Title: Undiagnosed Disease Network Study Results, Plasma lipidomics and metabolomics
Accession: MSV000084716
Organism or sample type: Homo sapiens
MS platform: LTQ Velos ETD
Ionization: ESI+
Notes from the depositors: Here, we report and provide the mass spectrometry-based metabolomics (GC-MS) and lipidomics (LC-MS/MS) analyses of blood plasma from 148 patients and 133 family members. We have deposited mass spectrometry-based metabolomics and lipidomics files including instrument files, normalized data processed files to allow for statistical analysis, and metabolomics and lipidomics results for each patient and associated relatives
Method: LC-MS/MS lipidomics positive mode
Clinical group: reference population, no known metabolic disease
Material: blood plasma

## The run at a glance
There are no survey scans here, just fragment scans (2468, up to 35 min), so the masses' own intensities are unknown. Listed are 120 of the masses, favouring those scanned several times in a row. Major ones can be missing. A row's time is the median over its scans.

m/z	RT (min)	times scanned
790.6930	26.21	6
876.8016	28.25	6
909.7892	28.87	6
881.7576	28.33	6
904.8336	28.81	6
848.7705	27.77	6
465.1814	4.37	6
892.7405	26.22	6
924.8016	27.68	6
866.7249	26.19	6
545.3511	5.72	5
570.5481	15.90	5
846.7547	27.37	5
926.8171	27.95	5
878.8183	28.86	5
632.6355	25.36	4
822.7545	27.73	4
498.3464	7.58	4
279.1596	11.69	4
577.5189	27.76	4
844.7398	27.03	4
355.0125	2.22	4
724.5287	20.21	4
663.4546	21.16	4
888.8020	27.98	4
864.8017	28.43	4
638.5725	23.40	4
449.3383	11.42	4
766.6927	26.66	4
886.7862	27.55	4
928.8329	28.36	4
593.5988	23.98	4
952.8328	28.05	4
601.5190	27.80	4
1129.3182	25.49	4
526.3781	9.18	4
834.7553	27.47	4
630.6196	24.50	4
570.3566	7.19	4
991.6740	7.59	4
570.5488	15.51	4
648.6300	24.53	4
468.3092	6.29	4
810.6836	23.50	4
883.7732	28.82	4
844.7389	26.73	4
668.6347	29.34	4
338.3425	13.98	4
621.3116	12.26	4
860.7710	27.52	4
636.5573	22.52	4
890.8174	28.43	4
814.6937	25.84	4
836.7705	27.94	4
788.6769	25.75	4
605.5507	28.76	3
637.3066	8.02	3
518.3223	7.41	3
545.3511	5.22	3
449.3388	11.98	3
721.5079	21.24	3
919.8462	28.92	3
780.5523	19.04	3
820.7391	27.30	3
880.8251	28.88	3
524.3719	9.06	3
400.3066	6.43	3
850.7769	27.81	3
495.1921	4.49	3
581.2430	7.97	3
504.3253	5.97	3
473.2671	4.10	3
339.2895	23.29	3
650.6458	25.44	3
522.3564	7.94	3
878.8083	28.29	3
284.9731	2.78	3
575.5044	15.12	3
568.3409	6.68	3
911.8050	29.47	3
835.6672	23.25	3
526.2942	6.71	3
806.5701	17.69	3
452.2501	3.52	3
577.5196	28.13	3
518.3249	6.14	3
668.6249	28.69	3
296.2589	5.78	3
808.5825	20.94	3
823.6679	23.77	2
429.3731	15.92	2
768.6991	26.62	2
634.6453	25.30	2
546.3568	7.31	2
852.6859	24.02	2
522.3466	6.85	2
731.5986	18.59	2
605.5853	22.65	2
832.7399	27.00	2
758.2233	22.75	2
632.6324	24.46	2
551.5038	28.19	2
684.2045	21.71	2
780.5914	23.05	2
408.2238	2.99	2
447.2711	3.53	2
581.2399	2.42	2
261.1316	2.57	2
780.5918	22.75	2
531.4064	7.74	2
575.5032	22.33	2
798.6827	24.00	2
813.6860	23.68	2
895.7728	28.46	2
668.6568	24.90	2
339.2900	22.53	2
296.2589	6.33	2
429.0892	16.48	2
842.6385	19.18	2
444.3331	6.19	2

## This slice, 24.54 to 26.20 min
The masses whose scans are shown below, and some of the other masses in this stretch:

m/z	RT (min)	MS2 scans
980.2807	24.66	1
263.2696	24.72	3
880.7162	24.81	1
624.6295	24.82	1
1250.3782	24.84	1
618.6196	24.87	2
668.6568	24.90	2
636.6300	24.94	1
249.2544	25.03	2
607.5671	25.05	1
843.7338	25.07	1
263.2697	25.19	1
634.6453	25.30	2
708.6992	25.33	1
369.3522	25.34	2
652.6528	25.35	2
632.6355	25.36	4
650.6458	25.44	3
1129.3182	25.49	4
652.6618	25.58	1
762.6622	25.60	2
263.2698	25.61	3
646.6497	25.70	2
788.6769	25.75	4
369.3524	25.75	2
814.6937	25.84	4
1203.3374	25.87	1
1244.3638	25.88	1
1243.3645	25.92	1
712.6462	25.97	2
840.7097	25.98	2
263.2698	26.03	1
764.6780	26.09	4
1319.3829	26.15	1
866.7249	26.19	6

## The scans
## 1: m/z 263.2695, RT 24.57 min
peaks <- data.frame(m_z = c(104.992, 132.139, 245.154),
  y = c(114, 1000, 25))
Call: Tentative composition C14H35N2O2+. (p = 0.74).
Peak formulas, by exact mass: 132.139: C7H18NO+

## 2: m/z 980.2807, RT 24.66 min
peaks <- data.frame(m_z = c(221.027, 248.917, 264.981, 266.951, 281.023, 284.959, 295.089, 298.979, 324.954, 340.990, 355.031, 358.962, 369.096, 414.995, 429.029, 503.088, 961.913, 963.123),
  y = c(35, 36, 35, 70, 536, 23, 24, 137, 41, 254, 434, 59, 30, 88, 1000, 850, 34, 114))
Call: Likely formula C45H51NO22 ([M+Na]+, ion C45H51NNaO22+). This scan alone may not settle the call. (p = 0.90).
Peak formulas, by exact mass: 355.031: C14H11O11+; 429.029: C14H14NaO14+

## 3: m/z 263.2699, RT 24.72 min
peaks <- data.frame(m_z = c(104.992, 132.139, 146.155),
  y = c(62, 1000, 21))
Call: Tentative composition C14H35N2O2+. (p = 0.74).
Peak formulas, by exact mass: 132.139: C7H18NO+

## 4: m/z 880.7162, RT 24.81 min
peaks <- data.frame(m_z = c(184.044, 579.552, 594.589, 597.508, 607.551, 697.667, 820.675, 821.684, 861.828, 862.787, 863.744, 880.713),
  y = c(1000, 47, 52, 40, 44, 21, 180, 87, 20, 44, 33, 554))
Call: Ion formula C52H99NO7P+; adduct and structure open. (p = 0.96). Class: Glycerophospholipids. This scan alone may not settle the call.
Peak formulas, by exact mass: 579.552: C41H71O+; 820.675: C50H93O6P+•; 821.684: C50H94O6P+; 880.713: C52H99NO7P+ (precursor)

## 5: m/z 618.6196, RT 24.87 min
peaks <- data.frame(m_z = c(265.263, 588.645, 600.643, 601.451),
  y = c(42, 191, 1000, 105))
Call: Tentative composition C41H80NO2+. This scan alone may not settle the call. Much of the strong signal is not assigned to this ion.

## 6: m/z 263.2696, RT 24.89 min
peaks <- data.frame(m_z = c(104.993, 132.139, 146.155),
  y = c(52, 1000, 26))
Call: Tentative composition C14H35N2O2+. (p = 0.74).
Peak formulas, by exact mass: 132.139: C7H18NO+

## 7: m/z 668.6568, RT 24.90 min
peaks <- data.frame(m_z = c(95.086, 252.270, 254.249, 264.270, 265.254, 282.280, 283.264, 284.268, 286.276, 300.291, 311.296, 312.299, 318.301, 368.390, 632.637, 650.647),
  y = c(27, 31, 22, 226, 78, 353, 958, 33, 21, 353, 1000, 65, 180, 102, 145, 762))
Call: Likely the lipid Cer 42:0;O3 (C42H85NO4, [M+H]+). (p = 0.75).
Peak formulas, by exact mass: 264.270: C18H34N+; 265.254: C18H33O+; 282.280: C18H36NO+; 283.264: C18H35O2+; 300.291: C18H38NO2+; 311.296: C20H39O2+; 318.301: C18H40NO3+; 368.390: C24H50NO+; 632.637: C42H82NO2+; 650.647: C42H84NO3+

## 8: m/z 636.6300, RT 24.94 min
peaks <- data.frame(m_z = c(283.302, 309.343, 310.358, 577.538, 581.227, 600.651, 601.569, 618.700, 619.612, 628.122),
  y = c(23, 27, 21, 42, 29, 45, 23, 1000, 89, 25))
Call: Tentative composition C41H82NO3+. Much of the strong signal is not assigned to this ion.

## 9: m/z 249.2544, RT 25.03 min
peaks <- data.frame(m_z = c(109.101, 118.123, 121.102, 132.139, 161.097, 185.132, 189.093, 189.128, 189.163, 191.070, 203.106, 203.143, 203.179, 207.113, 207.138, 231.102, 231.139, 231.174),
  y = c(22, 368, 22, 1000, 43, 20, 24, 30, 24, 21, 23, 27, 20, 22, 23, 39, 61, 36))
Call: Low-mass fragments fit 132.139 C7H18NO+, 118.123 C6H16NO+.

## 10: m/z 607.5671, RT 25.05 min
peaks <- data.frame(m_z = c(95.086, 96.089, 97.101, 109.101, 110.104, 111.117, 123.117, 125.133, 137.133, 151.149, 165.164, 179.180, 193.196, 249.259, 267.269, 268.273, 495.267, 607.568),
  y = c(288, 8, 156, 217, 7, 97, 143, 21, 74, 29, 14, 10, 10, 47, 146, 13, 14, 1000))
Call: Ion formula C39H75O4+; adduct and structure open. (p = 1.00). Class: Glycerolipids.
Peak formulas, by exact mass: 95.086: C7H11+; 97.101: C7H13+; 109.101: C8H13+; 111.117: C8H15+; 123.117: C9H15+; 125.133: C9H17+; 137.133: C10H17+; 151.149: C11H19+; 165.164: C12H21+; 249.259: C18H33+; 267.269: C18H35O+; 607.568: C39H75O4+ (precursor)

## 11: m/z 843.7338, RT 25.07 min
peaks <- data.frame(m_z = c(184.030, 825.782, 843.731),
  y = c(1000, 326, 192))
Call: Ion formula C49H100N2O6P+; adduct and structure open. This scan alone may not settle the call.

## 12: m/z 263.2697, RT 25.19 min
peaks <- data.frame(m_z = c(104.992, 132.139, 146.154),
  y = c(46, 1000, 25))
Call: Tentative composition C14H35N2O2+. (p = 0.74).
Peak formulas, by exact mass: 132.139: C7H18NO+

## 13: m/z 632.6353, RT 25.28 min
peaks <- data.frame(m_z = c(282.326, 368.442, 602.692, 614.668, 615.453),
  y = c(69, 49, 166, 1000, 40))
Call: Ion formula C42H82NO2+; adduct and structure open. This scan alone may not settle the call. Much of the strong signal is not assigned to this ion.

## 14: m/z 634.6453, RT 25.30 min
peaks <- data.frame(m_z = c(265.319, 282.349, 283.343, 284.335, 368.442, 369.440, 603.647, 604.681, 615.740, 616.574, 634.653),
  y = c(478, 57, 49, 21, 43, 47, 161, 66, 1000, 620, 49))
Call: Likely inorganic or metal-containing ion. (p = 0.80)

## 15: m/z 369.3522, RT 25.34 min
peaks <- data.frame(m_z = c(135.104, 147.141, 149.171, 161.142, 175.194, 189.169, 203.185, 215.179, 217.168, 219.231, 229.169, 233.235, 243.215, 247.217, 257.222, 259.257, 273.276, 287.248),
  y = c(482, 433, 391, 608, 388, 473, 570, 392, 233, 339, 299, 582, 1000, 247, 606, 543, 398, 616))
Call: Tentative composition C27H45+. This scan alone may not settle the call. Much of the strong signal is not assigned to this ion.

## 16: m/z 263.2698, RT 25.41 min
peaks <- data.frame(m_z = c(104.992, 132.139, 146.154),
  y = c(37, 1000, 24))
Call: Tentative composition C14H35N2O2+. (p = 0.74).
Peak formulas, by exact mass: 132.139: C7H18NO+

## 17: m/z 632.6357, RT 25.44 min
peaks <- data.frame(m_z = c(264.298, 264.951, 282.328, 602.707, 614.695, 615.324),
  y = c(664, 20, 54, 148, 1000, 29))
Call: Tentative composition C42H82NO2+. This scan alone may not settle the call. Much of the strong signal is not assigned to this ion.

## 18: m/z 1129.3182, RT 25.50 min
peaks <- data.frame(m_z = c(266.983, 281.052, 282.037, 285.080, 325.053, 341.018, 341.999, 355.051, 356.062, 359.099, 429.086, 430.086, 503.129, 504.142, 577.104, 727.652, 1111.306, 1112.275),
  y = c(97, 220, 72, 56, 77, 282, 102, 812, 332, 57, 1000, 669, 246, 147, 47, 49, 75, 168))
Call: Likely siloxane background ion. This scan alone may not settle the call. (p = 0.93)

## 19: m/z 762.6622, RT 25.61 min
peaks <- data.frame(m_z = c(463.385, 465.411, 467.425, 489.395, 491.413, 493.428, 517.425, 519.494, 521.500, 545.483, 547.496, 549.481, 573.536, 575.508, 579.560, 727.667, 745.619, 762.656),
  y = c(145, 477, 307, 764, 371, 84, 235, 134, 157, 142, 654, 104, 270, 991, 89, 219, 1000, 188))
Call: Tentative composition C47H88NO6+.

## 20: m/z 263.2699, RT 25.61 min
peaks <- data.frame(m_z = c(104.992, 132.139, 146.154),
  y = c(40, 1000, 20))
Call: Tentative composition C14H35N2O2+. (p = 0.74).
Peak formulas, by exact mass: 132.139: C7H18NO+

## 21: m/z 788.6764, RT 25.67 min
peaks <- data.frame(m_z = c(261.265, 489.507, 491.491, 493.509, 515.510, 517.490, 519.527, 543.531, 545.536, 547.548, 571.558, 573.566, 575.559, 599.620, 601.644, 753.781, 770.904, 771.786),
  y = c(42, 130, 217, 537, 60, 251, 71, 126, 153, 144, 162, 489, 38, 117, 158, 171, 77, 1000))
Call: Tentative composition C49H90NO6+. This scan alone may not settle the call.

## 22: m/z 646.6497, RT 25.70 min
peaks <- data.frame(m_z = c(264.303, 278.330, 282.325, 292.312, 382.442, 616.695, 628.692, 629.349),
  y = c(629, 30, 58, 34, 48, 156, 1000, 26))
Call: Ion formula C43H84NO2+; adduct and structure open. This scan alone may not settle the call. Much of the strong signal is not assigned to this ion.

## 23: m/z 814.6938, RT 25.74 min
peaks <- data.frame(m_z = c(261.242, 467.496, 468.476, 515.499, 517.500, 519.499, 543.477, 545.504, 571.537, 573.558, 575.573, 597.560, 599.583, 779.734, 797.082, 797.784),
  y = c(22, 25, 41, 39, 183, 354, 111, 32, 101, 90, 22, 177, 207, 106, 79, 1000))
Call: Tentative composition C51H92NO6+. This scan alone may not settle the call.

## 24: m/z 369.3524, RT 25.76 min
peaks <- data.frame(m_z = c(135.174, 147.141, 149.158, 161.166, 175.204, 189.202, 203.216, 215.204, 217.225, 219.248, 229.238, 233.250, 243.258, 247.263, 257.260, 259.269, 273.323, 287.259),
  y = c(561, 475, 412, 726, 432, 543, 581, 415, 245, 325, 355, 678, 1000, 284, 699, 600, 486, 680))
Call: Tentative composition C27H45+. This scan alone may not settle the call. Much of the strong signal is not assigned to this ion.

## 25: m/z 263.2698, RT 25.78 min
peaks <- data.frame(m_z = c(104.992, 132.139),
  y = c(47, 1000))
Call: Tentative composition C14H35N2O2+. (p = 0.74).
Peak formulas, by exact mass: 132.139: C7H18NO+

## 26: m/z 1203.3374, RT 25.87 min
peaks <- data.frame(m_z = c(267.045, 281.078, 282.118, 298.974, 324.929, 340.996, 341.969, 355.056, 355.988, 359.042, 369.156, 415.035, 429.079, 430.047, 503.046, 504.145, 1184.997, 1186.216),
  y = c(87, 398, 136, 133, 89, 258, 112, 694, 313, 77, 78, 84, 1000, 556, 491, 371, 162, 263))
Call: Likely siloxane background ion. This scan alone may not settle the call. (p = 0.93)

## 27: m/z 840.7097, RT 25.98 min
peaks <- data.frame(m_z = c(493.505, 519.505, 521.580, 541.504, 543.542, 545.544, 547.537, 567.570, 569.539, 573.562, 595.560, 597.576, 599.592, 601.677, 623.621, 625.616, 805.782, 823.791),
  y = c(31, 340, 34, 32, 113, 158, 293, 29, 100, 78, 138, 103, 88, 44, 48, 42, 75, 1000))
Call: Tentative composition C53H94NO6+. This scan alone may not settle the call. Much of the strong signal is not assigned to this ion.

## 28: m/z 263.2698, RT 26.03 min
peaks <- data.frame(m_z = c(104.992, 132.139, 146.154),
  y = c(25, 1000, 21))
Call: Tentative composition C14H35N2O2+. (p = 0.74).
Peak formulas, by exact mass: 132.139: C7H18NO+

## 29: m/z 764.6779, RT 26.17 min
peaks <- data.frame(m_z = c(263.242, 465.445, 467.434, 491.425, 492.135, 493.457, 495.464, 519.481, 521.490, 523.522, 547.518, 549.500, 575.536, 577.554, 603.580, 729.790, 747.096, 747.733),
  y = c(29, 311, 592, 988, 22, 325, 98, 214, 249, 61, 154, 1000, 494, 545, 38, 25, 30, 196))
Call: Tentative composition C47H90NO6+.

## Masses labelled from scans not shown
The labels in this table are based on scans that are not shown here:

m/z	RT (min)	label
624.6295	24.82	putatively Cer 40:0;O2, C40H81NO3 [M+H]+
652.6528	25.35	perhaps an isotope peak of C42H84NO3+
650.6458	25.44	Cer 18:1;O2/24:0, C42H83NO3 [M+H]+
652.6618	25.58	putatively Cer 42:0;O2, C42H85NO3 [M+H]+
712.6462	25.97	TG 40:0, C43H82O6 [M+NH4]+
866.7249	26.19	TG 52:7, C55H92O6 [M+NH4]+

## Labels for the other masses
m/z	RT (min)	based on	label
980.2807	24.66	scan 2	probably C45H51NO22 [M+Na]+
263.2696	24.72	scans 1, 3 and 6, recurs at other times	tentatively C14H35N2O2+ (perhaps background, or a peak's tail)
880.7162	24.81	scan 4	probably C52H99NO7P+
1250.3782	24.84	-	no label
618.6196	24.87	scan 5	tentatively C41H80NO2+ (the spectrum may be mixed)
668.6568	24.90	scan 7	likely Cer 42:0;O3, C42H85NO4 [M+H]+
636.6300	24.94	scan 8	tentatively C41H82NO3+ (the spectrum may be mixed)
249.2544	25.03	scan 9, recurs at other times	no label (perhaps background, or a peak's tail)
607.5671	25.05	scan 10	C39H75O4+
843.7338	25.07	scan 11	probably C49H100N2O6P+
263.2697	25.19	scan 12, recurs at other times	tentatively C14H35N2O2+ (perhaps background, or a peak's tail)
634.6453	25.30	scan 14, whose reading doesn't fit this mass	no label
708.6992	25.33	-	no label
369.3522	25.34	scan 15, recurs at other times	tentatively C27H45+ (the spectrum may be mixed) (perhaps background, or a peak's tail)
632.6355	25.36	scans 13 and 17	probably C42H82NO2+ (the spectrum may be mixed)
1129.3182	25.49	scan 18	probably a siloxane background ion
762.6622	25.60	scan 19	tentatively C47H88NO6+
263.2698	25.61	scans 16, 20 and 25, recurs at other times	tentatively C14H35N2O2+ (perhaps background, or a peak's tail)
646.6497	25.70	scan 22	probably C43H84NO2+ (the spectrum may be mixed)
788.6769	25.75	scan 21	tentatively C49H90NO6+
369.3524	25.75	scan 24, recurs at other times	tentatively C27H45+ (the spectrum may be mixed) (perhaps background, or a peak's tail)
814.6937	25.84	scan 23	tentatively C51H92NO6+
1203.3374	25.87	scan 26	probably a siloxane background ion
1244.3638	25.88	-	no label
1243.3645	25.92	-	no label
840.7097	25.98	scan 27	tentatively C53H94NO6+ (the spectrum may be mixed)
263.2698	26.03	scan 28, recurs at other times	tentatively C14H35N2O2+ (perhaps background, or a peak's tail)
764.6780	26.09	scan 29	tentatively C47H90NO6+
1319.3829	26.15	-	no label